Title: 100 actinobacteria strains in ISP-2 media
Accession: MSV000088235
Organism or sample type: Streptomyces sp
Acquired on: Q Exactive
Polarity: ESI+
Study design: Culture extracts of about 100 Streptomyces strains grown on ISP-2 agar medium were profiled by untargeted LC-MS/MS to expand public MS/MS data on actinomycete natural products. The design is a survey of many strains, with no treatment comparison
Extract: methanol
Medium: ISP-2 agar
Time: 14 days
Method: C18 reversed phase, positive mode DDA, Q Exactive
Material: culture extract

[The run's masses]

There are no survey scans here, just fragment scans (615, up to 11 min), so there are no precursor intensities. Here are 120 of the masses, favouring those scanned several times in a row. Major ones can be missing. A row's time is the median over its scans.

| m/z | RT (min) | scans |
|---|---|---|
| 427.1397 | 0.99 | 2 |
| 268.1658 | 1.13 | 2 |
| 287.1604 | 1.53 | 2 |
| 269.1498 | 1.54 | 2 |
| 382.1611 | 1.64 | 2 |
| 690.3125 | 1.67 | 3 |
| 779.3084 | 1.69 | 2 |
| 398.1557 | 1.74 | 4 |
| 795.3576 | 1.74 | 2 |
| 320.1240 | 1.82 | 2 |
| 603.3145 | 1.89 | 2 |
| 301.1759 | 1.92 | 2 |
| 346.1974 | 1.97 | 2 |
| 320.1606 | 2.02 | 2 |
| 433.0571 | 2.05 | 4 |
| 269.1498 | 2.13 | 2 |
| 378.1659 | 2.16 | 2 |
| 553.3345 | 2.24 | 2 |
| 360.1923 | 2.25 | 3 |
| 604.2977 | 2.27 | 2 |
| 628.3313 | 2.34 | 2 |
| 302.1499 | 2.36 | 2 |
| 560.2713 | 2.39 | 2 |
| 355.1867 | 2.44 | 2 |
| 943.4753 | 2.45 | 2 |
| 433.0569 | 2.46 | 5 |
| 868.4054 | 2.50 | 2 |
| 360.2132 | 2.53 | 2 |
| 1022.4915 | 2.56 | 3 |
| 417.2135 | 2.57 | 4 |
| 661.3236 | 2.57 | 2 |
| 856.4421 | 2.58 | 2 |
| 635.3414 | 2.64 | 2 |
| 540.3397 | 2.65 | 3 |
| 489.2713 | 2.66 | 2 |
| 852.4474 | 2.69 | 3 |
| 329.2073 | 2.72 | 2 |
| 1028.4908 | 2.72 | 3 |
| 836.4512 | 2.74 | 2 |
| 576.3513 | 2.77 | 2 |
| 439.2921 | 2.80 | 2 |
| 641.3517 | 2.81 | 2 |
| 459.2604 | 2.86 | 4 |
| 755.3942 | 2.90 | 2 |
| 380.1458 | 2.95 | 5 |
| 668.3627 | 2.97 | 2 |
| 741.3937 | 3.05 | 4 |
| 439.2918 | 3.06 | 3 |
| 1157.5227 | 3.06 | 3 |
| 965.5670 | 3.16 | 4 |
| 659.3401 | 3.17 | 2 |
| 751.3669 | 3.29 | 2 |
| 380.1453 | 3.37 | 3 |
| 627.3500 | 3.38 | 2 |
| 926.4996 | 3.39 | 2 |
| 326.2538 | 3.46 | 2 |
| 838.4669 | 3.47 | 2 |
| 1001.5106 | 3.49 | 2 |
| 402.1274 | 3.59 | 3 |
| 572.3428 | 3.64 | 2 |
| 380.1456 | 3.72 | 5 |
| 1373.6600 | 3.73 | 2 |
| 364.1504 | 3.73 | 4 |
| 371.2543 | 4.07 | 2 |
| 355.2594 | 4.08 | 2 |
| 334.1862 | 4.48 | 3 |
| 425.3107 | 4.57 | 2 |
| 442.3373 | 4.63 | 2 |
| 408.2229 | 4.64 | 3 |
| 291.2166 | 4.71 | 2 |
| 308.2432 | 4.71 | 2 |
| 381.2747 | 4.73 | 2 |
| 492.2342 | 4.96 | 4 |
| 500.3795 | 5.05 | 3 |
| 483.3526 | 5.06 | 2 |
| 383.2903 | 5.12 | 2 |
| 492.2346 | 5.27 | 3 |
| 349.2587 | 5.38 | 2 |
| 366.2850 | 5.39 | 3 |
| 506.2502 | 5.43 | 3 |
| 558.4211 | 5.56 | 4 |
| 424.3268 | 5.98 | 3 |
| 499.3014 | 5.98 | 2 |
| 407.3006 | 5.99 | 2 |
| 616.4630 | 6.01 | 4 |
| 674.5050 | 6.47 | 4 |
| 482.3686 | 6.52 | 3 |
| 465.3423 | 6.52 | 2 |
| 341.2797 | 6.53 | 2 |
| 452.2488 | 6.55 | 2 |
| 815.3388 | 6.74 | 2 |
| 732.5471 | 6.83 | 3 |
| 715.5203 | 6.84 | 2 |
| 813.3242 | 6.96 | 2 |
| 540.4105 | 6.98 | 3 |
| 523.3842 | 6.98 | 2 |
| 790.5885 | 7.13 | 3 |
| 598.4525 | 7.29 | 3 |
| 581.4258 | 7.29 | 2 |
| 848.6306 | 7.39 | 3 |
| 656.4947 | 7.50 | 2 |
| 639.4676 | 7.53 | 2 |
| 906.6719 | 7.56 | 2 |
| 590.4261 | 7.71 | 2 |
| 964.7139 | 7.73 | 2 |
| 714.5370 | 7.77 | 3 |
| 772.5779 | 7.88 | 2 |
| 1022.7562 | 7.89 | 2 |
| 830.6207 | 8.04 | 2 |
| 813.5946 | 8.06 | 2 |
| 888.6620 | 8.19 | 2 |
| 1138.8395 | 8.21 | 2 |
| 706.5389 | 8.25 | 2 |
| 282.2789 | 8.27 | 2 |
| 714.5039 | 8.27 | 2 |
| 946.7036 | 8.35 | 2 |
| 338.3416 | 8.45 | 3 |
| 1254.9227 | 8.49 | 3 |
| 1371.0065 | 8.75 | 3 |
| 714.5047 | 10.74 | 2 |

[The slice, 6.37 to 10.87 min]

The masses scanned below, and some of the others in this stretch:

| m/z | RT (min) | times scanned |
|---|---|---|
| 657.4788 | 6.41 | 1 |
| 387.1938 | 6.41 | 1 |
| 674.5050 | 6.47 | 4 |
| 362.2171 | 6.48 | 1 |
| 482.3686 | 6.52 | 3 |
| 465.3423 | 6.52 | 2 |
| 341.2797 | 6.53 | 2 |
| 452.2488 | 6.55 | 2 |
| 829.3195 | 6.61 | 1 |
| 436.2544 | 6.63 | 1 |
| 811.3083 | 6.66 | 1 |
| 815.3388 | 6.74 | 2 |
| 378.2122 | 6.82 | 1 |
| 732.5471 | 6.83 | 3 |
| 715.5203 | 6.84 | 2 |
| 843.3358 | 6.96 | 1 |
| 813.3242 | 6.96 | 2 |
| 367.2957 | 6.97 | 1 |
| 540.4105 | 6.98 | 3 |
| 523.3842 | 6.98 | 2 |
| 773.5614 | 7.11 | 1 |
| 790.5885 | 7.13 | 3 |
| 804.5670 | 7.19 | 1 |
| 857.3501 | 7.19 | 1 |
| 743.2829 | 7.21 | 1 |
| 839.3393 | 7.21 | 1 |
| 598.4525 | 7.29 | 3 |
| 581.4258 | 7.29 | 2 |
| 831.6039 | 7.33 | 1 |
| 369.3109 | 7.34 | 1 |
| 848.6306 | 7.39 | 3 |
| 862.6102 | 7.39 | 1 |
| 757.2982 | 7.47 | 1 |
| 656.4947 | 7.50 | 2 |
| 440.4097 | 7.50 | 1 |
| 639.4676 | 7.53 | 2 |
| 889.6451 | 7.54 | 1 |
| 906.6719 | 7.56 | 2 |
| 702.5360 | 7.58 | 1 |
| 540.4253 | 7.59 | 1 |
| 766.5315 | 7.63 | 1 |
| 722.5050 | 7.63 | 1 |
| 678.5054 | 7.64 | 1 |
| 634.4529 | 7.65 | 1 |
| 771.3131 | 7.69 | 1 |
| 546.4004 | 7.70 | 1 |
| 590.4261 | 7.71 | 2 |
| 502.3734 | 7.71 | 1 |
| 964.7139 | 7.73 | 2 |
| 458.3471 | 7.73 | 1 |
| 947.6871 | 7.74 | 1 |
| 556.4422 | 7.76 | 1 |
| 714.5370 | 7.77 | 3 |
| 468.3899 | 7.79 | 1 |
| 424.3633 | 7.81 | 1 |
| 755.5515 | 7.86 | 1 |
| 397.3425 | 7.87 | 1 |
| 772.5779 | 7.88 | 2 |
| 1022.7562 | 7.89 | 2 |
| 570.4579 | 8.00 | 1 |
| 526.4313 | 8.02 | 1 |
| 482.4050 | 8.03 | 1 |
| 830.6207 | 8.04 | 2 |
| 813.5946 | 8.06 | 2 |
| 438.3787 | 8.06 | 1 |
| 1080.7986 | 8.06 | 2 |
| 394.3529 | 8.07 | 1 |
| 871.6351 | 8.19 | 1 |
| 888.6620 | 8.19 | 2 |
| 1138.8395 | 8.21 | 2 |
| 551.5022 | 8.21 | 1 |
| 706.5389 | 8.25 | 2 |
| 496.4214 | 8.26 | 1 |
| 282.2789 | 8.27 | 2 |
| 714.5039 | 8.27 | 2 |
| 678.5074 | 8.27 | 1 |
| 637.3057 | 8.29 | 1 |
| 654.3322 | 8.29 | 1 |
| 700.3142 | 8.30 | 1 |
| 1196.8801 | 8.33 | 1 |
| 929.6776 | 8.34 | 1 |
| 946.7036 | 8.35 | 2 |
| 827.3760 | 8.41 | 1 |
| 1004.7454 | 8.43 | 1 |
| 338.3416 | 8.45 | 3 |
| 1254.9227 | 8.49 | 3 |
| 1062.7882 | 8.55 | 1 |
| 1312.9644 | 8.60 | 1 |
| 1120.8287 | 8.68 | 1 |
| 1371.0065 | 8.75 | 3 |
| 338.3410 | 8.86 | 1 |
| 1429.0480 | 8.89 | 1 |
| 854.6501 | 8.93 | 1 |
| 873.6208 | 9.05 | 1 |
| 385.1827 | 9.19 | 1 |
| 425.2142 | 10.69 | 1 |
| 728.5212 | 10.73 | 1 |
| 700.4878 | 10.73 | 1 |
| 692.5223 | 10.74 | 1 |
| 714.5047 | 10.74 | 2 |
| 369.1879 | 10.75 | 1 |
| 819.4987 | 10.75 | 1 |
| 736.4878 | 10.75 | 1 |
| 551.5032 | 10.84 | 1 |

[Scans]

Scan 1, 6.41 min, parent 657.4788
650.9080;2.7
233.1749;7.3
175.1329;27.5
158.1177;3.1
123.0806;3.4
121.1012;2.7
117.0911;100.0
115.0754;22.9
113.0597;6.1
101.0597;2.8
Likely PPG (11), CC(O)COC(C)COC(C)COC(C)COC(C)COC(C)COC(C)COC(C)COC(C)COC(C)COC(C)CO (C33H68O12, [M+H]+). Estimated probability 0.80. Likely class: Organooxygen compounds.
Ranked candidates for C33H68O12 [M+H]+: 80% PPG (11), CC(O)COC(C)COC(C)COC(C)COC(C)COC(C)COC(C)COC(C)COC(C)COC(C)COC(C)CO; 20% something else
Peaks: m/z 113.0597 C6H9O2+; m/z 115.0754 C6H11O2+; m/z 117.0911 C6H13O2+; m/z 175.1329 C9H19O3+; m/z 233.1749 C12H25O4+

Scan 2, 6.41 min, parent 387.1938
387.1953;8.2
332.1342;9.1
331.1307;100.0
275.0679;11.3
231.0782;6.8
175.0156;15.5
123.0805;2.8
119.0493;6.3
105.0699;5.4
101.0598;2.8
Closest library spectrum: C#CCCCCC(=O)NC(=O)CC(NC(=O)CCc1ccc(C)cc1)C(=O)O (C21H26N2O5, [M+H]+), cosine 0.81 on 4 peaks; too weak to name it. Candidate ion formulas, none certain: C19H32O6P+, score 0.09. Mass differences fit C4H8 to 331.1307. Small ions: 105.0699 C8H9+.

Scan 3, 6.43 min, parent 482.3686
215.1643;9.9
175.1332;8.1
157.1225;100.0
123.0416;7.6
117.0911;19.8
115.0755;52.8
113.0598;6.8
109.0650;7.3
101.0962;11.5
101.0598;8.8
Ion C24H52NO8+, likely [M+NH4]+ of C24H48O8; structure open. Estimated probability 0.95. Likely class: Organooxygen compounds.
Ranked candidates for C24H48O8 [M+NH4]+: 17% C=CCOCC(C)OCC(C)OCC(C)OCC(C)OCC(C)OCC(C)OCC(C)O (in silico); 83% something else
Peaks: m/z 101.0598 C5H9O2+; m/z 101.0962 C6H13O+; m/z 109.0650 C7H9O+; m/z 113.0598 C6H9O2+; m/z 115.0755 C6H11O2+; m/z 117.0911 C6H13O2+; m/z 157.1225 C9H17O2+; m/z 175.1332 C9H19O3+; m/z 215.1643 C12H23O3+

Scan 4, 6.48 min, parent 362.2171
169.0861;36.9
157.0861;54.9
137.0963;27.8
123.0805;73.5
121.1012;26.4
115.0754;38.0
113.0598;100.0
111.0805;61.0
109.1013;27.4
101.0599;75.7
Ion C17H32NO7+, likely [M+NH4]+ of C17H28O7; structure open. Estimated probability 0.74.
Peaks: m/z 101.0599 C5H9O2+; m/z 109.1013 C8H13+; m/z 111.0805 C7H11O+; m/z 113.0598 C6H9O2+; m/z 115.0754 C6H11O2+; m/z 121.1012 C9H13+; m/z 123.0805 C8H11O+; m/z 137.0963 C9H13O+; m/z 157.0861 C8H13O3+; m/z 169.0861 C9H13O3+

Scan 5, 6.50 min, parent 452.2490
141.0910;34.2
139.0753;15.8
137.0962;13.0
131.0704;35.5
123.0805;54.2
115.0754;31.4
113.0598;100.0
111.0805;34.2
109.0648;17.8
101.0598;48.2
Ion formula probably C20H38NO10+. Estimated probability 0.55.
Peaks: m/z 101.0598 C5H9O2+; m/z 109.0648 C7H9O+; m/z 111.0805 C7H11O+; m/z 113.0598 C6H9O2+; m/z 115.0754 C6H11O2+; m/z 123.0805 C8H11O+; m/z 131.0704 C6H11O3+; m/z 137.0962 C9H13O+; m/z 139.0753 C8H11O2+; m/z 141.0910 C8H13O2+

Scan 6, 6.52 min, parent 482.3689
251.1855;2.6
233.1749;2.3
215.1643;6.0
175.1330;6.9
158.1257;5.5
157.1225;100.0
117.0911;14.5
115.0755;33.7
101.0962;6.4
Ion C24H52NO8+, likely [M+NH4]+ of C24H48O8; structure open. Estimated probability 0.97. Likely class: Organooxygen compounds.
Ranked candidates for C24H48O8 [M+NH4]+: 17% C=CCOCC(C)OCC(C)OCC(C)OCC(C)OCC(C)OCC(C)OCC(C)O (in silico); 83% something else
Peaks: m/z 101.0962 C6H13O+; m/z 115.0755 C6H11O2+; m/z 117.0911 C6H13O2+; m/z 157.1225 C9H17O2+; m/z 175.1330 C9H19O3+; m/z 215.1643 C12H23O3+

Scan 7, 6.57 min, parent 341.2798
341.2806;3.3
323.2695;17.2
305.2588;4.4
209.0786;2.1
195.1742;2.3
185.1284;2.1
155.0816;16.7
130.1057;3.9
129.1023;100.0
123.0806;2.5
Ion C19H37N2O3+, likely [M+H]+ of C19H36N2O3; structure open. Estimated probability 0.84. Likely class: Carboxylic acids and derivatives.
Ranked candidates for C19H36N2O3 [M+H]+: 10% CCCCCCCCCC(O)C(C)C(=O)NC1CCCCNC1=O (in silico); 90% something else
Peaks: m/z 129.1023 C6H13N2O+; m/z 155.0816 C7H11N2O2+; m/z 305.2588 C19H33N2O+ (loss of 2 H2O); m/z 323.2695 C19H35N2O2+ (loss of H2O); m/z 341.2806 C19H37N2O3+ (precursor)

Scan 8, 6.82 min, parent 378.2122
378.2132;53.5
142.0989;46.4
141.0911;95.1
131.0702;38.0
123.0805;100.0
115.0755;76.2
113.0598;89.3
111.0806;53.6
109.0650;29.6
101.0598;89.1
Ion formula probably C17H32NO8+. Estimated probability 0.58.
Peaks: m/z 101.0598 C5H9O2+; m/z 109.0650 C7H9O+; m/z 111.0806 C7H11O+; m/z 113.0598 C6H9O2+; m/z 115.0755 C6H11O2+; m/z 123.0805 C8H11O+; m/z 131.0702 C6H11O3+; m/z 141.0911 C8H13O2+; m/z 378.2132 C17H32NO8+ (precursor)

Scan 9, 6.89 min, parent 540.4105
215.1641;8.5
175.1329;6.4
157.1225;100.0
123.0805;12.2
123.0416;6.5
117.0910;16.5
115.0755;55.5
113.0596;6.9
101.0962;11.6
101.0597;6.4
Ion C27H58NO9+, likely [M+NH4]+ of C27H54O9; structure open. Estimated probability 0.94. Likely class: Organooxygen compounds.
Ranked candidates for C27H54O9 [M+NH4]+: 14% C=CCOCC(C)OCC(C)OCC(C)OCC(C)OCC(C)OCC(C)OCC(C)OCC(C)O (in silico); 4% C=CCOC(C)COC(C)COC(C)COC(C)COC(C)COC(C)COC(C)COC(C)CO (in silico); 82% something else
Peaks: m/z 101.0597 C5H9O2+; m/z 101.0962 C6H13O+; m/z 113.0596 C6H9O2+; m/z 115.0755 C6H11O2+; m/z 117.0910 C6H13O2+; m/z 123.0805 C8H11O+; m/z 157.1225 C9H17O2+; m/z 175.1329 C9H19O3+; m/z 215.1641 C12H23O3+

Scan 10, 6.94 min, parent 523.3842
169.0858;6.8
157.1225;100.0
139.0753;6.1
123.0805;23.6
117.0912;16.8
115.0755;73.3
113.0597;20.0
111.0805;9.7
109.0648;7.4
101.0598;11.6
Comes out with scan 9, and the two masses fit one molecule, C27H54O9, as [M+NH4]+ there and [M+H]+ here. The ion is then C27H55O9+.
Peaks: m/z 101.0598 C5H9O2+; m/z 109.0648 C7H9O+; m/z 111.0805 C7H11O+; m/z 113.0597 C6H9O2+; m/z 115.0755 C6H11O2+; m/z 117.0912 C6H13O2+; m/z 123.0805 C8H11O+; m/z 139.0753 C8H11O2+; m/z 157.1225 C9H17O2+; m/z 169.0858 C9H13O3+

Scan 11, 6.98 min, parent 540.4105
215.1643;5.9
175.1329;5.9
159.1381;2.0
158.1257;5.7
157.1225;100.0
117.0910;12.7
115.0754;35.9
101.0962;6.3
Ion C27H58NO9+, likely [M+NH4]+ of C27H54O9; structure open. Estimated probability 0.96. Likely class: Organooxygen compounds.
Ranked candidates for C27H54O9 [M+NH4]+: 14% C=CCOCC(C)OCC(C)OCC(C)OCC(C)OCC(C)OCC(C)OCC(C)OCC(C)O (in silico); 4% C=CCOC(C)COC(C)COC(C)COC(C)COC(C)COC(C)COC(C)COC(C)CO (in silico); 82% something else
Peaks: m/z 101.0962 C6H13O+; m/z 115.0754 C6H11O2+; m/z 117.0910 C6H13O2+; m/z 157.1225 C9H17O2+; m/z 175.1329 C9H19O3+; m/z 215.1643 C12H23O3+

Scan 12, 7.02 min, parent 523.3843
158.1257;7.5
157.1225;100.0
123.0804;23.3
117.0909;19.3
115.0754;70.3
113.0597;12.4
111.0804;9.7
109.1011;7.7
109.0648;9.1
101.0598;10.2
Elutes with scan 9, and the two masses fit one molecule, C27H54O9, as [M+NH4]+ there and [M+H]+ here. The ion is then C27H55O9+.
Peaks: m/z 101.0598 C5H9O2+; m/z 109.0648 C7H9O+; m/z 109.1011 C8H13+; m/z 111.0804 C7H11O+; m/z 113.0597 C6H9O2+; m/z 115.0754 C6H11O2+; m/z 117.0909 C6H13O2+; m/z 123.0804 C8H11O+; m/z 157.1225 C9H17O2+

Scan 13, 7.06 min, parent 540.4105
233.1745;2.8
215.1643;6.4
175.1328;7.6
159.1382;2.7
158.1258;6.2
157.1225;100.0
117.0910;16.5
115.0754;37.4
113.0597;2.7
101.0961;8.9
Ion C27H58NO9+, likely [M+NH4]+ of C27H54O9; structure open. Estimated probability 0.96. Likely class: Organooxygen compounds.
Ranked candidates for C27H54O9 [M+NH4]+: 14% C=CCOCC(C)OCC(C)OCC(C)OCC(C)OCC(C)OCC(C)OCC(C)OCC(C)O (in silico); 4% C=CCOC(C)COC(C)COC(C)COC(C)COC(C)COC(C)COC(C)COC(C)CO (in silico); 82% something else
Peaks: m/z 101.0961 C6H13O+; m/z 115.0754 C6H11O2+; m/z 117.0910 C6H13O2+; m/z 157.1225 C9H17O2+; m/z 175.1328 C9H19O3+; m/z 215.1643 C12H23O3+

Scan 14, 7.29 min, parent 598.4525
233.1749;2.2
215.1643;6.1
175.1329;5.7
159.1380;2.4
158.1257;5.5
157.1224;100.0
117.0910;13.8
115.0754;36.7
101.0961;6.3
Ion C30H64NO10+, likely [M+NH4]+ of C30H60O10; structure open. Estimated probability 0.87. Likely class: Organooxygen compounds.
Ranked candidates for C30H60O10 [M+NH4]+: 9% C=CCOCC(C)OCC(C)OCC(C)OCC(C)OCC(C)OCC(C)OCC(C)OCC(C)OCC(C)O (in silico); 6% C=CCOC(C)COC(C)COC(C)COC(C)COC(C)COC(C)COC(C)COC(C)COC(C)CO (in silico); 85% something else
Peaks: m/z 101.0961 C6H13O+; m/z 115.0754 C6H11O2+; m/z 117.0910 C6H13O2+; m/z 157.1224 C9H17O2+; m/z 175.1329 C9H19O3+; m/z 215.1643 C12H23O3+

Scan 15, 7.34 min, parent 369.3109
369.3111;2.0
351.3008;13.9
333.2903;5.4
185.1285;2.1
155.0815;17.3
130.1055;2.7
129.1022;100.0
Ion C21H41N2O3+, likely [M+H]+ of C21H40N2O3; structure open. Estimated probability 0.73. Likely class: Carboxylic acids and derivatives.
Ranked candidates for C21H40N2O3 [M+H]+: 10% CCCCCCCCCCCC(O)C(C)C(=O)NC1CCCCNC1=O (in silico); 3% CCCCCCCCCCCCC(O)CC(=O)NC1CCCCNC1=O (in silico); 87% something else
Peaks: m/z 129.1022 C6H13N2O+; m/z 155.0815 C7H11N2O2+; m/z 333.2903 C21H37N2O+ (loss of 2 H2O); m/z 351.3008 C21H39N2O2+ (loss of H2O); m/z 369.3111 C21H41N2O3+ (precursor)

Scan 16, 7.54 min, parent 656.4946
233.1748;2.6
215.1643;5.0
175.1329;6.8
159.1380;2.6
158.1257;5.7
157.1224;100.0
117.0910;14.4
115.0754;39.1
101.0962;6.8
Ion C33H70NO11+, likely [M+NH4]+ of C33H66O11; structure open. Estimated probability 0.82.
Ranked candidates for C33H66O11 [M+NH4]+: 9% C=CCOCC(C)OCC(C)OCC(C)OCC(C)OCC(C)OCC(C)OCC(C)OCC(C)OCC(C)OCC(C)O (in silico); 6% C=CCOC(C)COC(C)COC(C)COC(C)COC(C)COC(C)COC(C)COC(C)COC(C)COC(C)CO (in silico); 5% C=CCOCCCOCCCOCCCOCCCOCCCOCCCOCCCOCCCOCCCOCC(C)O; 3% CCC(C)(C)C(=O)OCC(C)OCC(C)OCC(C)OCC(C)OCC(C)OCC(C)OCC(C)OCC(C)OCC(C)O; 77% something else
Peaks: m/z 101.0962 C6H13O+; m/z 115.0754 C6H11O2+; m/z 117.0910 C6H13O2+; m/z 157.1224 C9H17O2+; m/z 175.1329 C9H19O3+; m/z 215.1643 C12H23O3+

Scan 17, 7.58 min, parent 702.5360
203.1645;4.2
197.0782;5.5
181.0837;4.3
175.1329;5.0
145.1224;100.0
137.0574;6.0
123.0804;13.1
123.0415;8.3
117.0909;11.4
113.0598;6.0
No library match. No formula scored well. Small ions: 145.1224 C8H17O2+, 113.0598 C6H9O2+.

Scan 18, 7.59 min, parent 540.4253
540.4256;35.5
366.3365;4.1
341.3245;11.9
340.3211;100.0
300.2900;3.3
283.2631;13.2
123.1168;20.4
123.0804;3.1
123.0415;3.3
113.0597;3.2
Ion C31H58NO6+, likely [M+H]+ of C31H57NO6; structure open. Estimated probability 0.80. Likely class: Fatty Acyls.
Ranked candidates for C31H57NO6 [M+H]+: 23% CCCCCCCCCCCCCCCC(=O)OCCN1C(C)(C)CC(OC(=O)CCC(=O)O)CC1(C)C (in silico); 77% something else
Peaks: m/z 123.1168 C9H15+; m/z 283.2631 C18H35O2+; m/z 340.3211 C21H42NO2+; m/z 366.3365 C23H44NO2+; m/z 540.4256 C31H58NO6+ (precursor)

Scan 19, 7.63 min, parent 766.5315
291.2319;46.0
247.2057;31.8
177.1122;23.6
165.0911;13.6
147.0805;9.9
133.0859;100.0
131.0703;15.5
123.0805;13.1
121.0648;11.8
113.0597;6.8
[M+NH4]+ of C39H72O13; a weak lead is CCCCCCCCCc1ccc(OCCOCCOCCOCCOCCOCCOCCOCCOCCOCCOCCOCCO)cc1 or something close to it. Estimated probability 0.52. Likely class: Phenol ethers.
Ranked candidates for C39H72O13 [M+NH4]+: 36% CCCCCCCCCc1ccc(OCCOCCOCCOCCOCCOCCOCCOCCOCCOCCOCCOCCO)cc1; 4% CCC(C)CCC(CC)c1ccc(OCCOCCOCCOCCOCCOCCOCCOCCOCCOCCOCCOCCO)cc1; 3% CCCCCCC(C)(C)c1ccc(OCCOCCOCCOCCOCCOCCOCCOCCOCCOCCOCCOCCO)cc1; 57% something else
Peaks: m/z 113.0597 C6H9O2+; m/z 121.0648 C8H9O+; m/z 123.0805 C8H11O+; m/z 131.0703 C6H11O3+; m/z 133.0859 C6H13O3+; m/z 147.0805 C10H11O+; m/z 165.0911 C10H13O2+; m/z 177.1122 C8H17O4+; m/z 247.2057 C17H27O+; m/z 291.2319 C19H31O2+

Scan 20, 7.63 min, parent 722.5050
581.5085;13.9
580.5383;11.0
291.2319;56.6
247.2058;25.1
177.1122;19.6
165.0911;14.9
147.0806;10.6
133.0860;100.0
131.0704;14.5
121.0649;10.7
[M+NH4]+ of C37H68O12; a weak lead is CCCCCCCCCc1ccc(OCCOCCOCCOCCOCCOCCOCCOCCOCCOCCOCCO)cc1 or something close to it. Estimated probability 0.52.
Ranked candidates for C37H68O12 [M+NH4]+: 39% CCCCCCCCCc1ccc(OCCOCCOCCOCCOCCOCCOCCOCCOCCOCCOCCO)cc1; 5% CCCCCCC(C)(C)c1ccc(OCCOCCOCCOCCOCCOCCOCCOCCOCCOCCOCCO)cc1; 5% CCC(C)CCC(CC)c1ccc(OCCOCCOCCOCCOCCOCCOCCOCCOCCOCCOCCO)cc1; 4% CCCCCC(C)(CC)c1ccc(OCCOCCOCCOCCOCCOCCOCCOCCOCCOCCOCCO)cc1; 47% something else
Peaks: m/z 121.0649 C8H9O+; m/z 131.0704 C6H11O3+; m/z 133.0860 C6H13O3+; m/z 147.0806 C10H11O+; m/z 165.0911 C10H13O2+; m/z 177.1122 C8H17O4+; m/z 247.2058 C17H27O+; m/z 291.2319 C19H31O2+

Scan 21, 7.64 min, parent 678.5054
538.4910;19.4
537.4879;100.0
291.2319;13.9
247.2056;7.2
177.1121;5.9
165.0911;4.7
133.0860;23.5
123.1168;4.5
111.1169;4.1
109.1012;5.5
phosphatidylethanolamine; PE 31:0; C36H72NO8P; [M+H]+.
Peaks: m/z 109.1012 C8H13+; m/z 111.1169 C8H15+; m/z 123.1168 C9H15+; m/z 165.0911 C10H13O2+; m/z 247.2056 C17H27O+; m/z 291.2319 C19H31O2+; m/z 537.4879 C34H65O4+

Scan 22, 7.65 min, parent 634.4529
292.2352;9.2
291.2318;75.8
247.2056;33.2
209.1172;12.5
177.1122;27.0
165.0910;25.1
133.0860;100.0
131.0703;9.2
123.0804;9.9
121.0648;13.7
Tentatively Nonoxynol-9, CCCCCCCCCc1ccc(OCCOCCOCCOCCOCCOCCOCCOCCOCCO)cc1 (C33H60O10, [M+NH4]+). Estimated probability 0.52. Likely class: Phenol ethers.
Ranked candidates for C33H60O10 [M+NH4]+: 52% Nonoxynol-9, CCCCCCCCCc1ccc(OCCOCCOCCOCCOCCOCCOCCOCCOCCO)cc1; 7% CCC(C)CCC(CC)c1ccc(OCCOCCOCCOCCOCCOCCOCCOCCOCCO)cc1; 6% CCC(C)CC(C)(CC)c1ccc(OCCOCCOCCOCCOCCOCCOCCOCCOCCO)cc1; 5% CCCCCCC(C)(C)c1ccc(OCCOCCOCCOCCOCCOCCOCCOCCOCCO)cc1; 30% something else
Peaks: m/z 121.0648 C8H9O+; m/z 123.0804 C8H11O+; m/z 131.0703 C6H11O3+; m/z 133.0860 C6H13O3+; m/z 165.0910 C10H13O2+; m/z 177.1122 C8H17O4+; m/z 209.1172 C12H17O3+; m/z 247.2056 C17H27O+; m/z 291.2318 C19H31O2+

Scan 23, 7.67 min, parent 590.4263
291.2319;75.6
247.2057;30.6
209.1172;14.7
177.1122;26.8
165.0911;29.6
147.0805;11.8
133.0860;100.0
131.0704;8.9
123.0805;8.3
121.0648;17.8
[M+NH4]+ of C31H56O9; a weak lead is CCCCCCCCCc1ccc(OCCOCCOCCOCCOCCOCCOCCOCCO)cc1 or something close to it. Estimated probability 0.52.
Ranked candidates for C31H56O9 [M+NH4]+: 32% CCCCCCCCCc1ccc(OCCOCCOCCOCCOCCOCCOCCOCCO)cc1; 6% CCCCCCC(C)(C)c1ccc(OCCOCCOCCOCCOCCOCCOCCOCCO)cc1; 4% CCC(C)CCC(CC)c1ccc(OCCOCCOCCOCCOCCOCCOCCOCCO)cc1; 4% CCCCC(CCCC)c1ccc(OCCOCCOCCOCCOCCOCCOCCOCCO)cc1; 3% CCCCCC(C)(CC)c1ccc(OCCOCCOCCOCCOCCOCCOCCOCCO)cc1; 51% something else
Peaks: m/z 121.0648 C8H9O+; m/z 123.0805 C8H11O+; m/z 131.0704 C6H11O3+; m/z 147.0805 C10H11O+; m/z 165.0911 C10H13O2+; m/z 209.1172 C12H17O3+; m/z 247.2057 C17H27O+; m/z 291.2319 C19H31O2+

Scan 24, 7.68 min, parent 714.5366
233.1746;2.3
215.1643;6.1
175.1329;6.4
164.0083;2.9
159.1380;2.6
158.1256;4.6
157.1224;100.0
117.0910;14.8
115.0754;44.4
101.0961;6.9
Ion formula probably C36H76NO12+. Estimated probability 0.54.
Ranked candidates for C36H72O12 [M+NH4]+: 9% C=CCOCC(C)OCC(C)OCC(C)OCC(C)OCC(C)OCC(C)OCC(C)OCC(C)OCC(C)OCC(C)OCC(C)O (in silico); 4% C=CCOC(C)COC(C)COC(C)COC(C)COC(C)COC(C)COC(C)COC(C)COC(C)COC(C)COC(C)CO (in silico); 87% something else
Peaks: m/z 101.0961 C6H13O+; m/z 115.0754 C6H11O2+; m/z 117.0910 C6H13O2+; m/z 157.1224 C9H17O2+; m/z 175.1329 C9H19O3+; m/z 215.1643 C12H23O3+

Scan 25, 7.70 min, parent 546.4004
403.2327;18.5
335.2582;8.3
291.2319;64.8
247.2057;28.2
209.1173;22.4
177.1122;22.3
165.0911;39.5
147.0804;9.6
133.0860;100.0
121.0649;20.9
[M+NH4]+ of C29H52O8; a weak lead is CCCCCCCCCc1ccc(OCCOCCOCCOCCOCCOCCOCCO)cc1 or something close to it. Estimated probability 0.51.
Ranked candidates for C29H52O8 [M+NH4]+: 21% CCCCCCCCCc1ccc(OCCOCCOCCOCCOCCOCCOCCO)cc1; 17% CCCCCCC(C)(C)c1ccc(OCCOCCOCCOCCOCCOCCOCCO)cc1; 62% something else
Peaks: m/z 121.0649 C8H9O+; m/z 147.0804 C10H11O+; m/z 165.0911 C10H13O2+; m/z 209.1173 C12H17O3+; m/z 247.2057 C17H27O+; m/z 291.2319 C19H31O2+; m/z 403.2327 C20H35O8+

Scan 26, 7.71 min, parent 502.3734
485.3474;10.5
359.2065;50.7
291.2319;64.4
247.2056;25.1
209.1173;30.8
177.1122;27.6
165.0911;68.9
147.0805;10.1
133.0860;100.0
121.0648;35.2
[M+NH4]+ of C27H48O7; a weak lead is CCCCCCCCCc1ccc(OCCOCCOCCOCCOCCOCCO)cc1 or something close to it. Estimated probability 0.51. Likely class: Benzene and substituted derivatives.
Ranked candidates for C27H48O7 [M+NH4]+: 37% CCCCCCCCCc1ccc(OCCOCCOCCOCCOCCOCCO)cc1; 29% CCCCCCC(C)(C)c1ccc(OCCOCCOCCOCCOCCOCCO)cc1; 4% CCC(C)CCC(CC)c1ccc(OCCOCCOCCOCCOCCOCCO)cc1; 30% something else
Peaks: m/z 121.0648 C8H9O+; m/z 147.0805 C10H11O+; m/z 165.0911 C10H13O2+; m/z 209.1173 C12H17O3+; m/z 247.2056 C17H27O+; m/z 359.2065 C18H31O7+; m/z 485.3474 C27H49O7+ (loss of NH3)

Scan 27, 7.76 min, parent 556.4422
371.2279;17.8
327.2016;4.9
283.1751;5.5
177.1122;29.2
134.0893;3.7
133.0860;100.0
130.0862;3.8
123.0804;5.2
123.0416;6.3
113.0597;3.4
[M+NH4]+ of C28H58O9; a weak lead is Octaethylene glycol monododecyl ether, CCCCCCCCCCCCOCCOCCOCCOCCOCCOCCOCCOCCO or something close to it. Estimated probability 0.67. Likely class: Organooxygen compounds.
Peaks: m/z 123.0804 C8H11O+; m/z 133.0860 C6H13O3+; m/z 177.1122 C8H17O4+; m/z 283.1751 C12H27O7+; m/z 327.2016 C14H31O8+; m/z 371.2279 C16H35O9+

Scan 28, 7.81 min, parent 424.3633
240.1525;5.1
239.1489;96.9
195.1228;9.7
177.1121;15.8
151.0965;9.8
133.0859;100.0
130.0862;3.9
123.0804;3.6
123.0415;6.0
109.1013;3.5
Likely Laureth-5, CCCCCCCCCCCCOCCOCCOCCOCCOCCO or a close isomer (C22H46O6, [M+NH4]+). Estimated probability 0.79. Likely class: Organooxygen compounds.
Ranked candidates for C22H46O6 [M+NH4]+: 44% Laureth-5, CCCCCCCCCCCCOCCOCCOCCOCCOCCO; 17% CCCCCCCCCCC(C)OCCOCCOCCOCCOCCO; 4% CCCCCCCCCC(CC)OCCOCCOCCOCCOCCO; 3% CCCCCCCC(CCCC)OCCOCCOCCOCCOCCO; 32% something else
Peaks: m/z 151.0965 C6H15O4+; m/z 195.1228 C8H19O5+; m/z 239.1489 C10H23O6+

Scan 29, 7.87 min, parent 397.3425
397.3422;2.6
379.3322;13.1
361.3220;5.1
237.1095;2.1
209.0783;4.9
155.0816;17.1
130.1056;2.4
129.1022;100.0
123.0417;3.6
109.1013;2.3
Ion C23H45N2O3+, likely [M+H]+ of C23H44N2O3; structure open. Estimated probability 0.73. Likely class: Carboxylic acids and derivatives.
Ranked candidates for C23H44N2O3 [M+H]+: 9% CCCCCCCCCCCCCC(O)C(C)C(=O)NC1CCCCNC1=O (in silico); 91% something else
Peaks: m/z 129.1022 C6H13N2O+; m/z 155.0816 C7H11N2O2+; m/z 361.3220 C23H41N2O+ (loss of 2 H2O); m/z 379.3322 C23H43N2O2+ (loss of H2O); m/z 397.3422 C23H45N2O3+ (precursor)

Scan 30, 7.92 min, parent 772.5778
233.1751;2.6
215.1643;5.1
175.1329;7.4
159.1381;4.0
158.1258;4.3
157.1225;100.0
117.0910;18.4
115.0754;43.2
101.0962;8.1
Ion formula probably C39H82NO13+. Estimated probability 0.53.
Ranked candidates for C39H78O13 [M+NH4]+: 9% C=CCOCC(C)OCC(C)OCC(C)OCC(C)OCC(C)OCC(C)OCC(C)OCC(C)OCC(C)OCC(C)OCC(C)OCC(C)O (in silico); 4% C=CCOC(C)COC(C)COC(C)COC(C)COC(C)COC(C)COC(C)COC(C)COC(C)COC(C)COC(C)COC(C)CO (in silico); 87% something else
Peaks: m/z 101.0962 C6H13O+; m/z 115.0754 C6H11O2+; m/z 117.0910 C6H13O2+; m/z 157.1225 C9H17O2+; m/z 159.1381 C9H19O2+; m/z 175.1329 C9H19O3+; m/z 215.1643 C12H23O3+

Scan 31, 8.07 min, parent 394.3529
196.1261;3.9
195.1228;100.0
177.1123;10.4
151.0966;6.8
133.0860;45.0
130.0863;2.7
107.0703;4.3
Ion C21H48NO5+, likely [M+NH4]+ of C21H44O5; structure open. Estimated probability 0.97.
Ranked candidates for C21H44O5 [M+NH4]+: 43% 2-[2-[2-(2-tridecoxyethoxy)ethoxy]ethoxy]ethanol, CCCCCCCCCCCCCOCCOCCOCCOCCO; 3% 2-[2-[2-(2-tridecan-7-yloxyethoxy)ethoxy]ethoxy]ethanol, CCCCCCC(CCCCCC)OCCOCCOCCOCCO; 3% CCCCCCCCCCCC(C)OCCOCCOCCOCCO (in silico); 51% something else
Peaks: m/z 107.0703 C4H11O3+; m/z 151.0966 C6H15O4+; m/z 195.1228 C8H19O5+

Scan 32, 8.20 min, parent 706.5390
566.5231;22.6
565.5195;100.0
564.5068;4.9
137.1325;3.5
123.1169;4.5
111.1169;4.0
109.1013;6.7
Fragments are those of a phosphatidylethanolamine. Mass fits PE 33:0, C38H76NO8P, as [M+H]+.
Peaks: m/z 109.1013 C8H13+; m/z 111.1169 C8H15+; m/z 123.1169 C9H15+; m/z 565.5195 C36H69O4+

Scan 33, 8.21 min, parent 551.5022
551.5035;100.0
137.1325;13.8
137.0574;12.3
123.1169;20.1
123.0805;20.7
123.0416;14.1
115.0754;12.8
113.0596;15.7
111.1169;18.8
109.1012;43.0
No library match. Candidate ion formulas, none certain: C35H67O4+, score 0.39. Small ions: 137.1325 C10H17+, 123.1169 C9H15+, 123.0805 C8H11O+, 111.1169 C8H15+, 109.1012 C8H13+.

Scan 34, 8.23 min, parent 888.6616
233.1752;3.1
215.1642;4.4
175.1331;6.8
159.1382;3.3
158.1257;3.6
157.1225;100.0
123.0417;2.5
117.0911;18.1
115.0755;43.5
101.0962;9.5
Ion formula probably C45H94NO15+. Estimated probability 0.55.
Peaks: m/z 101.0962 C6H13O+; m/z 115.0755 C6H11O2+; m/z 117.0911 C6H13O2+; m/z 157.1225 C9H17O2+; m/z 175.1331 C9H19O3+; m/z 215.1642 C12H23O3+

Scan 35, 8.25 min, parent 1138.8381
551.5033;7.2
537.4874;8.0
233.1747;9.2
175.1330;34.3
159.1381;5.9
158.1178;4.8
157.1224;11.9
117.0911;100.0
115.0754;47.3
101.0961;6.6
Tentatively CC(O)COC(C)COC(C)COC(C)COC(C)COC(C)COC(C)COC(C)COC(C)COC(C)COC(C)COC(C)COC(C)COC(C)COC(C)COC(C)COC(C)COC(C)COC(C)CO (C57H116O20, [M+NH4]+). Estimated probability 0.65.
Ranked candidates for C57H116O20 [M+NH4]+: 65% CC(O)COC(C)COC(C)COC(C)COC(C)COC(C)COC(C)COC(C)COC(C)COC(C)COC(C)COC(C)COC(C)COC(C)COC(C)COC(C)COC(C)COC(C)COC(C)CO; 35% something else
Peaks: m/z 101.0961 C6H13O+; m/z 115.0754 C6H11O2+; m/z 117.0911 C6H13O2+; m/z 157.1224 C9H17O2+; m/z 158.1178 C8H16NO2+; m/z 159.1381 C9H19O2+; m/z 175.1330 C9H19O3+; m/z 233.1747 C12H25O4+

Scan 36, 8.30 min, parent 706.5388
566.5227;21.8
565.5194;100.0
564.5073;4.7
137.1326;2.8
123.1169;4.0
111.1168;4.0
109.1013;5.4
[M+H]+ of PE 33:0, C38H76NO8P (rule-based lipid annotation).
Peaks: m/z 109.1013 C8H13+; m/z 565.5194 C36H69O4+

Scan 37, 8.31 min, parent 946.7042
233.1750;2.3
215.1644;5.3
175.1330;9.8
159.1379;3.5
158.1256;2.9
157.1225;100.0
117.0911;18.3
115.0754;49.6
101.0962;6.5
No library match. No formula scored well. Small ions: 157.1225 C9H17O2+, 117.0911 C6H13O2+, 115.0754 C6H11O2+, 101.0962 C6H13O+.

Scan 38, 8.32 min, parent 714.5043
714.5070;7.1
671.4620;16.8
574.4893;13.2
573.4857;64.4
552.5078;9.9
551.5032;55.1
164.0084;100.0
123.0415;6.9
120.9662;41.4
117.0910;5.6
Ion C37H74NNaO8P+, likely [M+Na]+ of C37H74NO8P; structure open. Estimated probability 0.93. Likely class: Glycerophospholipids.
Peaks: m/z 117.0910 C6H13O2+; m/z 123.0415 C5H8NaO2+; m/z 164.0084 C2H8NNaO4P+; m/z 573.4857 C35H66NaO4+; m/z 671.4620 C35H69NaO8P+ (loss of C2H5N); m/z 714.5070 C37H74NNaO8P+ (precursor)

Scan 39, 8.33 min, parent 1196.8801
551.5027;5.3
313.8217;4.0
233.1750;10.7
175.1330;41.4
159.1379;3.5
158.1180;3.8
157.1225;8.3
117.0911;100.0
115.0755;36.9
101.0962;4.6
Ion C60H126NO21+, likely [M+NH4]+ of C60H122O21; structure open. Estimated probability 0.79.
Ranked candidates for C60H122O21 [M+NH4]+: 48% CC(O)COC(C)COC(C)COC(C)COC(C)COC(C)COC(C)COC(C)COC(C)COC(C)COC(C)COC(C)COC(C)COC(C)COC(C)COC(C)COC(C)COC(C)COC(C)COC(C)CO; 52% something else
Peaks: m/z 101.0962 C6H13O+; m/z 115.0755 C6H11O2+; m/z 117.0911 C6H13O2+; m/z 157.1225 C9H17O2+; m/z 175.1330 C9H19O3+; m/z 233.1750 C12H25O4+

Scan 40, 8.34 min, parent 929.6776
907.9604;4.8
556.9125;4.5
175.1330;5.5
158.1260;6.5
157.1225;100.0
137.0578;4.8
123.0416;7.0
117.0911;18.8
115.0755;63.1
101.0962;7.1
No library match. No formula scored well. Small ions: 157.1225 C9H17O2+, 117.0911 C6H13O2+, 115.0755 C6H11O2+, 101.0962 C6H13O+.

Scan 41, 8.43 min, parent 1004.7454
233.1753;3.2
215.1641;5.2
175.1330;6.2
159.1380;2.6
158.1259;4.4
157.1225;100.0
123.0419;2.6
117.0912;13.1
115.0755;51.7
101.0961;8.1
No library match. No formula scored well. Small ions: 157.1225 C9H17O2+, 117.0912 C6H13O2+, 115.0755 C6H11O2+.

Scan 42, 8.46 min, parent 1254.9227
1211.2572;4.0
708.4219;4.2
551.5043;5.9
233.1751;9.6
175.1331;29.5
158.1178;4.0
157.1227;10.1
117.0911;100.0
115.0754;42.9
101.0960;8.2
Likely CC(O)COC(C)COC(C)COC(C)COC(C)COC(C)COC(C)COC(C)COC(C)COC(C)COC(C)COC(C)COC(C)COC(C)COC(C)COC(C)COC(C)COC(C)COC(C)COC(C)COC(C)CO (C63H128O22, [M+NH4]+). Estimated probability 0.70.
Ranked candidates for C63H128O22 [M+NH4]+: 70% CC(O)COC(C)COC(C)COC(C)COC(C)COC(C)COC(C)COC(C)COC(C)COC(C)COC(C)COC(C)COC(C)COC(C)COC(C)COC(C)COC(C)COC(C)COC(C)COC(C)COC(C)CO; 30% something else
Peaks: m/z 101.0960 C6H13O+; m/z 115.0754 C6H11O2+; m/z 117.0911 C6H13O2+; m/z 157.1227 C9H17O2+; m/z 175.1331 C9H19O3+; m/z 233.1751 C12H25O4+

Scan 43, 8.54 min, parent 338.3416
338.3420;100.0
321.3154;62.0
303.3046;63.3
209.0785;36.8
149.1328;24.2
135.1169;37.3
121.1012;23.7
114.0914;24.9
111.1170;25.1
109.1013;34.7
C22H43NO, [M+H]+: FA 22:1 amide or an isomer (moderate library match). The chain is known only by its carbons and double bonds. Compound class: fatty acid amide.
Peaks: m/z 109.1013 C8H13+; m/z 111.1170 C8H15+; m/z 114.0914 C6H12NO+; m/z 121.1012 C9H13+; m/z 135.1169 C10H15+; m/z 149.1328 C11H17+; m/z 303.3046 C22H39+ (loss of H2O + NH3); m/z 321.3154 C22H41O+ (loss of NH3); m/z 338.3420 C22H44NO+ (precursor)

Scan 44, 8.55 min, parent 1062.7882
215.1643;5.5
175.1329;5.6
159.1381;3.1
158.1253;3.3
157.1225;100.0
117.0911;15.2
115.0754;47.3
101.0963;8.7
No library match. No formula scored well. Small ions: 157.1225 C9H17O2+, 117.0911 C6H13O2+, 115.0754 C6H11O2+, 101.0963 C6H13O+.

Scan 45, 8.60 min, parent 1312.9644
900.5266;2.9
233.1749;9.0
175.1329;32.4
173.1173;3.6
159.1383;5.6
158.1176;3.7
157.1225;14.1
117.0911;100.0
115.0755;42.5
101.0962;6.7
Ion C66H138NO23+, likely [M+NH4]+ of C66H134O23; structure open. Estimated probability 0.77.
Ranked candidates for C66H134O23 [M+NH4]+: 46% CC(O)COC(C)COC(C)COC(C)COC(C)COC(C)COC(C)COC(C)COC(C)COC(C)COC(C)COC(C)COC(C)COC(C)COC(C)COC(C)COC(C)COC(C)COC(C)COC(C)COC(C)COC(C)CO; 3% CCCCOCCOCCOCCOCCOCC(C)OCC(C)OCC(C)OCC(C)OCC(C)OCC(C)OCC(C)OCC(C)OCC(C)OCC(C)OCC(C)OCC(C)OCC(C)OCC(C)OCC(C)OCC(C)OCC(C)OCC(C)O; 51% something else
Peaks: m/z 101.0962 C6H13O+; m/z 115.0755 C6H11O2+; m/z 117.0911 C6H13O2+; m/z 157.1225 C9H17O2+; m/z 159.1383 C9H19O2+; m/z 175.1329 C9H19O3+; m/z 233.1749 C12H25O4+

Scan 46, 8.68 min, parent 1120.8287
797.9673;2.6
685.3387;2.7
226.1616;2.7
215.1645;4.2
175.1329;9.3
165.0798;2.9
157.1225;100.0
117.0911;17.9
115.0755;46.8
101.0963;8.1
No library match. No formula scored well. Small ions: 157.1225 C9H17O2+, 117.0911 C6H13O2+, 115.0755 C6H11O2+, 101.0963 C6H13O+.

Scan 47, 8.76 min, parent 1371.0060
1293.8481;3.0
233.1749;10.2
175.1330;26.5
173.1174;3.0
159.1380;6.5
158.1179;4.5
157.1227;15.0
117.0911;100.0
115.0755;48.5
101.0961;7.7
Tentatively CC(O)COC(C)COC(C)COC(C)COC(C)COC(C)COC(C)COC(C)COC(C)COC(C)COC(C)COC(C)COC(C)COC(C)COC(C)COC(C)COC(C)COC(C)COC(C)COC(C)COC(C)COC(C)COC(C)CO (C69H140O24, [M+NH4]+). Estimated probability 0.64.
Ranked candidates for C69H140O24 [M+NH4]+: 64% CC(O)COC(C)COC(C)COC(C)COC(C)COC(C)COC(C)COC(C)COC(C)COC(C)COC(C)COC(C)COC(C)COC(C)COC(C)COC(C)COC(C)COC(C)COC(C)COC(C)COC(C)COC(C)COC(C)CO; 36% something else
Peaks: m/z 101.0961 C6H13O+; m/z 115.0755 C6H11O2+; m/z 117.0911 C6H13O2+; m/z 157.1227 C9H17O2+; m/z 158.1179 C8H16NO2+; m/z 159.1380 C9H19O2+; m/z 175.1330 C9H19O3+; m/z 233.1749 C12H25O4+

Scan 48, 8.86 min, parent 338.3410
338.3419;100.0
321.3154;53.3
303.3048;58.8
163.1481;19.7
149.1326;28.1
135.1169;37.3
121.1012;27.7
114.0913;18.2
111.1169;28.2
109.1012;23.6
Lipid FA 22:1 amide (C22H43NO, [M+H]+), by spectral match.
Peaks: m/z 109.1012 C8H13+; m/z 111.1169 C8H15+; m/z 114.0913 C6H12NO+; m/z 121.1012 C9H13+; m/z 135.1169 C10H15+; m/z 149.1326 C11H17+; m/z 163.1481 C12H19+; m/z 303.3048 C22H39+ (loss of H2O + NH3); m/z 321.3154 C22H41O+ (loss of NH3); m/z 338.3419 C22H44NO+ (precursor)

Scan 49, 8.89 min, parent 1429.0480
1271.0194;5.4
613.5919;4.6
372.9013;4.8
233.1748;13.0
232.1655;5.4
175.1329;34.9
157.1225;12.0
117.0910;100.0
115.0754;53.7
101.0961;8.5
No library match. No formula scored well. Small ions: 157.1225 C9H17O2+, 115.0754 C6H11O2+, 101.0961 C6H13O+.

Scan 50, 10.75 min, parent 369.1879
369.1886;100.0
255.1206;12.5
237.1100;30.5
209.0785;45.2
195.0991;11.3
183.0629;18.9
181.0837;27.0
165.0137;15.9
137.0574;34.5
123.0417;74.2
Ion C17H30NaO7+, likely [M+Na]+ of C17H30O7; structure open. Estimated probability 0.82.
Peaks: m/z 123.0417 C5H8NaO2+; m/z 137.0574 C6H10NaO2+; m/z 181.0837 C8H14NaO3+; m/z 183.0629 C7H12NaO4+; m/z 195.0991 C9H16NaO3+; m/z 209.0785 C9H14NaO4+; m/z 237.1100 C11H18NaO4+; m/z 255.1206 C11H20NaO5+; m/z 369.1886 C17H30NaO7+ (precursor)

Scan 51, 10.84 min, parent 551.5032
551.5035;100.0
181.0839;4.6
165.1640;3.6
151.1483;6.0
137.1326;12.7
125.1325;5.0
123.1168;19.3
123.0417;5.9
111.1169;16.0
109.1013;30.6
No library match. Candidate ion formulas, none certain: C35H67O4+, score 0.57. If C35H67O4+: assigned ions: 165.1640 C12H21+, 151.1483 C11H19+, 137.1326 C10H17+, 125.1325 C9H17+, 123.1168 C9H15+, 111.1169 C8H15+, 109.1013 C8H13+.

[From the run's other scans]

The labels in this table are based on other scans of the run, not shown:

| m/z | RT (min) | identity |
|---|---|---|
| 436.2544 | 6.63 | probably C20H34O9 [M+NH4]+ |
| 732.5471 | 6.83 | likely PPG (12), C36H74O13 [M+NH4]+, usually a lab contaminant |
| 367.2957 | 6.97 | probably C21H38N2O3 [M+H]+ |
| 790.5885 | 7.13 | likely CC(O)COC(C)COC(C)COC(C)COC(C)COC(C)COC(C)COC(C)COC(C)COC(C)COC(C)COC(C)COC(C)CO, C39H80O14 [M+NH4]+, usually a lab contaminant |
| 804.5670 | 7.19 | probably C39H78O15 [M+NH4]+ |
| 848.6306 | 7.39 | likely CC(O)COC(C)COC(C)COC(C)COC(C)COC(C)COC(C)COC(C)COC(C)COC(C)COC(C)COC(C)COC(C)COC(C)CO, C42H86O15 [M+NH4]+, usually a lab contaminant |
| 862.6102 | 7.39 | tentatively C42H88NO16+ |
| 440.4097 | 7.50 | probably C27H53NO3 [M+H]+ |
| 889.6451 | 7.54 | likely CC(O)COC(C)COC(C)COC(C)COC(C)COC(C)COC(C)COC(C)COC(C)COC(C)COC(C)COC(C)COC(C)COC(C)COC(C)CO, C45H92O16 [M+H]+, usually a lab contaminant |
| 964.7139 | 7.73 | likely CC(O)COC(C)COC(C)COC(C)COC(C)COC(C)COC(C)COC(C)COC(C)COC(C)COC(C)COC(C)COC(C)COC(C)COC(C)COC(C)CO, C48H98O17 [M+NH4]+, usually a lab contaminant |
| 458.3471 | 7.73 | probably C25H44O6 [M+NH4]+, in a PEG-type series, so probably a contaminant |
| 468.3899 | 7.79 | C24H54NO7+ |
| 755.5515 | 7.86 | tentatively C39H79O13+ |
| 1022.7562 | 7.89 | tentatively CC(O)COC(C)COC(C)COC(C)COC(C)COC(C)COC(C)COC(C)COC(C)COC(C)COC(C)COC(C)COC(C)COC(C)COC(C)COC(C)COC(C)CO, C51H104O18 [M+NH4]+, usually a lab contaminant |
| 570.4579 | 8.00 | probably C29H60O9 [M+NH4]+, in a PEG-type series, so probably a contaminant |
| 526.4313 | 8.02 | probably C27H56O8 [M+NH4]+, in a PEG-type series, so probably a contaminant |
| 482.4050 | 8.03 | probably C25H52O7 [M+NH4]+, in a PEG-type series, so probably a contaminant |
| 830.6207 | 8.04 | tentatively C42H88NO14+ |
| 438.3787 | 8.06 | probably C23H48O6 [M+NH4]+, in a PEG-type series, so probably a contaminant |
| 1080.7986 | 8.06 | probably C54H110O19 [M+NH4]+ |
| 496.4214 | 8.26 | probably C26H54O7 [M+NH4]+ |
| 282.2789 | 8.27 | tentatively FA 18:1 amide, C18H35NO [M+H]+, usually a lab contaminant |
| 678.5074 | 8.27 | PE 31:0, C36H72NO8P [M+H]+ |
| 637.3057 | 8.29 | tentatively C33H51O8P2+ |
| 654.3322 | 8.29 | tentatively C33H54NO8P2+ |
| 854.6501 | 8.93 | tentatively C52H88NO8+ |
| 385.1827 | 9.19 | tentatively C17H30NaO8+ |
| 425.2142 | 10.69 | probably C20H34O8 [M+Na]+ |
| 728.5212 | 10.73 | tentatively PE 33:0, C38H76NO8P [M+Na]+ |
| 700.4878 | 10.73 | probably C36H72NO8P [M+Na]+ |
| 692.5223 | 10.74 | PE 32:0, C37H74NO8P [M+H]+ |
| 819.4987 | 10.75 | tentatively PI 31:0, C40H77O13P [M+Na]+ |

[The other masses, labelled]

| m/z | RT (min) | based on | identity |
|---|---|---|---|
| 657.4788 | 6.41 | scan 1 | likely PPG (11), C33H68O12 [M+H]+, usually a lab contaminant |
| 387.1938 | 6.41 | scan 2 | no label |
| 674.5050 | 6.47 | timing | probably [M+NH4]+ of the molecule that gives 657.4788 (likely PPG (11)), usually a lab contaminant |
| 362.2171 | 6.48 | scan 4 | probably C17H28O7 [M+NH4]+ |
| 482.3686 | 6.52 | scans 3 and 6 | probably C24H48O8 [M+NH4]+ |
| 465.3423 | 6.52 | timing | probably [M+H]+ of the molecule that gives 482.3686 (C24H48O8) |
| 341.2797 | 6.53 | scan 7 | probably C19H36N2O3 [M+H]+ |
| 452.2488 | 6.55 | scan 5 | tentatively C20H38NO10+ |
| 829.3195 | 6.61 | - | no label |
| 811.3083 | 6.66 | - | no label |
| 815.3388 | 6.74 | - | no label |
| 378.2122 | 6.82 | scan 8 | tentatively C17H32NO8+ |
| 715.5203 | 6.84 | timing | probably [M+H]+ of the molecule that gives 732.5471 (likely PPG (12)), usually a lab contaminant |
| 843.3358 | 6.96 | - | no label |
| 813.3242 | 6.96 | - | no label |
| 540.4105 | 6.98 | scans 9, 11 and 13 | probably C27H54O9 [M+NH4]+ |
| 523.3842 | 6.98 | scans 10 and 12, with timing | probably [M+H]+ of the molecule that gives 540.4105 (C27H54O9) |
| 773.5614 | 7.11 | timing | probably [M+H]+ of the molecule that gives 790.5885 (C39H80O14), usually a lab contaminant |
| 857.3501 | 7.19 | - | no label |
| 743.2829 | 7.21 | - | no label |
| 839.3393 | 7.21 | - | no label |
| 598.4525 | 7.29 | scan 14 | probably C30H60O10 [M+NH4]+ |
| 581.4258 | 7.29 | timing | probably [M+H]+ of the molecule that gives 598.4525 (C30H60O10) |
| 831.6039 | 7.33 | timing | probably [M+H]+ of the molecule that gives 848.6306 (C42H86O15), usually a lab contaminant |
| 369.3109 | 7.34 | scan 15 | probably C21H40N2O3 [M+H]+ |
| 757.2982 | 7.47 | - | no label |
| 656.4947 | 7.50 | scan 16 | probably C33H66O11 [M+NH4]+ |
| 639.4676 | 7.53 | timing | probably [M+H]+ of the molecule that gives 656.4947 (C33H66O11) |
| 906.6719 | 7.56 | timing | probably [M+NH4]+ of the molecule that gives 889.6451 (C45H92O16), usually a lab contaminant |
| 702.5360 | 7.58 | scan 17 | no label |
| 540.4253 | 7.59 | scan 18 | probably C31H57NO6 [M+H]+ |
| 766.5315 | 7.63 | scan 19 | tentatively CCCCCCCCCc1ccc(OCCOCCOCCOCCOCCOCCOCCOCCOCCOCCOCCOCCO)cc1 or an isomer, C39H72O13 [M+NH4]+, usually a lab contaminant |
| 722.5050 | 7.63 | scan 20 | tentatively CCCCCCCCCc1ccc(OCCOCCOCCOCCOCCOCCOCCOCCOCCOCCOCCO)cc1 or an isomer, C37H68O12 [M+NH4]+, usually a lab contaminant |
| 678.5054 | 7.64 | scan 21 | PE 31:0, C36H72NO8P [M+H]+ |
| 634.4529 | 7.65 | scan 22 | tentatively Nonoxynol-9, C33H60O10 [M+NH4]+, usually a lab contaminant |
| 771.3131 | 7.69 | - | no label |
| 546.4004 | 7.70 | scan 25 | tentatively CCCCCCCCCc1ccc(OCCOCCOCCOCCOCCOCCOCCO)cc1 or an isomer, C29H52O8 [M+NH4]+, usually a lab contaminant |
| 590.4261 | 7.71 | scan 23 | tentatively CCCCCCCCCc1ccc(OCCOCCOCCOCCOCCOCCOCCOCCO)cc1 or an isomer, C31H56O9 [M+NH4]+, usually a lab contaminant |
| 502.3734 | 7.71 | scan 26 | tentatively CCCCCCCCCc1ccc(OCCOCCOCCOCCOCCOCCO)cc1 or an isomer, C27H48O7 [M+NH4]+, usually a lab contaminant |
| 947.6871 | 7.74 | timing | probably [M+H]+ of the molecule that gives 964.7139 (C48H98O17), usually a lab contaminant |
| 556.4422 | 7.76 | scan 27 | tentatively Octaethylene glycol monododecyl ether or an isomer, C28H58O9 [M+NH4]+, usually a lab contaminant |
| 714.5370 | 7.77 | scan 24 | tentatively C36H76NO12+ |
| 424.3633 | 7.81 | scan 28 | likely Laureth-5 or an isomer, C22H46O6 [M+NH4]+, usually a lab contaminant |
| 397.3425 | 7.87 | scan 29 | probably C23H44N2O3 [M+H]+ |
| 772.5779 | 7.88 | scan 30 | tentatively C39H82NO13+ |
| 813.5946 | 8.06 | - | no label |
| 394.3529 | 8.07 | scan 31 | probably C21H44O5 [M+NH4]+, in a PEG-type series, so probably a contaminant |
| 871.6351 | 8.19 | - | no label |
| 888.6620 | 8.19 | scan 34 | tentatively C45H94NO15+ |
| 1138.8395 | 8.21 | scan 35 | tentatively CC(O)COC(C)COC(C)COC(C)COC(C)COC(C)COC(C)COC(C)COC(C)COC(C)COC(C)COC(C)COC(C)COC(C)COC(C)COC(C)COC(C)COC(C)COC(C)CO, C57H116O20 [M+NH4]+, usually a lab contaminant |
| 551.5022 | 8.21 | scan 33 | no label |
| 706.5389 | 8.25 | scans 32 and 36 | PE 33:0, C38H76NO8P [M+H]+ |
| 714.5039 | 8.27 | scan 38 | probably C37H74NO8P [M+Na]+ |
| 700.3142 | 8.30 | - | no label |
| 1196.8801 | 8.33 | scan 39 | probably C60H122O21 [M+NH4]+ |
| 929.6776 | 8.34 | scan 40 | no label |
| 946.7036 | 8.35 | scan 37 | no label |
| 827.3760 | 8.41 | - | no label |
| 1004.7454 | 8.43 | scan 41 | no label |
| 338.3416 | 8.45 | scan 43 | tentatively FA 22:1 amide or an isomer, C22H43NO [M+H]+, usually a lab contaminant |
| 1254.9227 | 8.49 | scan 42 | likely CC(O)COC(C)COC(C)COC(C)COC(C)COC(C)COC(C)COC(C)COC(C)COC(C)COC(C)COC(C)COC(C)COC(C)COC(C)COC(C)COC(C)COC(C)COC(C)COC(C)COC(C)CO, C63H128O22 [M+NH4]+, usually a lab contaminant |
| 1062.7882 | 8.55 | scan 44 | no label |
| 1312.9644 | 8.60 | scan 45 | probably C66H134O23 [M+NH4]+ |
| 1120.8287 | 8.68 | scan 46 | no label |
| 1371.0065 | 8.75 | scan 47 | tentatively CC(O)COC(C)COC(C)COC(C)COC(C)COC(C)COC(C)COC(C)COC(C)COC(C)COC(C)COC(C)COC(C)COC(C)COC(C)COC(C)COC(C)COC(C)COC(C)COC(C)COC(C)COC(C)COC(C)CO, C69H140O24 [M+NH4]+, usually a lab contaminant |
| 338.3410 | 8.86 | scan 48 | putatively FA 22:1 amide, C22H43NO [M+H]+, usually a lab contaminant |
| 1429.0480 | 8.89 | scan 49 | no label |
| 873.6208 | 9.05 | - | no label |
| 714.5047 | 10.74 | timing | probably [M+Na]+ of the molecule that gives 692.5223 (PE 32:0) |
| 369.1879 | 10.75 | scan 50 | probably C17H30O7 [M+Na]+ |
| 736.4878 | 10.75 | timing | probably [M+2Na-H]+ of the molecule that gives 692.5223 (PE 32:0) |
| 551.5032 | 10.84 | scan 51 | no label |

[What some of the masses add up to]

- At 6.41 min, 2 masses probably come from one molecule, likely PPG (11) (C33H68O12), usually a lab contaminant: 657.4788 [M+H]+ and 674.5050 [M+NH4]+.
- At 6.52 min, 2 masses probably come from one molecule, C24H48O8: 482.3686 [M+NH4]+ and 465.3423 [M+H]+.
- At 6.83 min, 2 masses probably come from one molecule, likely PPG (12) (C36H74O13), usually a lab contaminant: 732.5471 [M+NH4]+ and 715.5203 [M+H]+.
- At 6.98 min, 2 masses probably come from one molecule, C27H54O9: 540.4105 [M+NH4]+ and 523.3842 [M+H]+.
- At 7.13 min, 2 masses probably come from one molecule, likely CC(O)COC(C)COC(C)COC(C)COC(C)COC(C)COC(C)COC(C)COC(C)COC(C)COC(C)COC(C)COC(C)CO (C39H80O14), usually a lab contaminant: 790.5885 [M+NH4]+ and 773.5614 [M+H]+.
- At 7.29 min, 2 masses probably come from one molecule, C30H60O10: 598.4525 [M+NH4]+ and 581.4258 [M+H]+.
- At 7.39 min, 2 masses probably come from one molecule, likely CC(O)COC(C)COC(C)COC(C)COC(C)COC(C)COC(C)COC(C)COC(C)COC(C)COC(C)COC(C)COC(C)COC(C)CO (C42H86O15), usually a lab contaminant: 848.6306 [M+NH4]+ and 831.6039 [M+H]+.
- At 7.50 min, 2 masses probably come from one molecule, C33H66O11: 656.4947 [M+NH4]+ and 639.4676 [M+H]+.
- At 7.54 min, 2 masses probably come from one molecule, likely CC(O)COC(C)COC(C)COC(C)COC(C)COC(C)COC(C)COC(C)COC(C)COC(C)COC(C)COC(C)COC(C)COC(C)COC(C)CO (C45H92O16), usually a lab contaminant: 889.6451 [M+H]+ and 906.6719 [M+NH4]+.
- At 7.73 min, 2 masses probably come from one molecule, likely CC(O)COC(C)COC(C)COC(C)COC(C)COC(C)COC(C)COC(C)COC(C)COC(C)COC(C)COC(C)COC(C)COC(C)COC(C)COC(C)CO (C48H98O17), usually a lab contaminant: 964.7139 [M+NH4]+ and 947.6871 [M+H]+.
- At 10.74 min, 3 masses probably come from one molecule, PE 32:0 (C37H74NO8P): 692.5223 [M+H]+, 714.5047 [M+Na]+ and 736.4878 [M+2Na-H]+.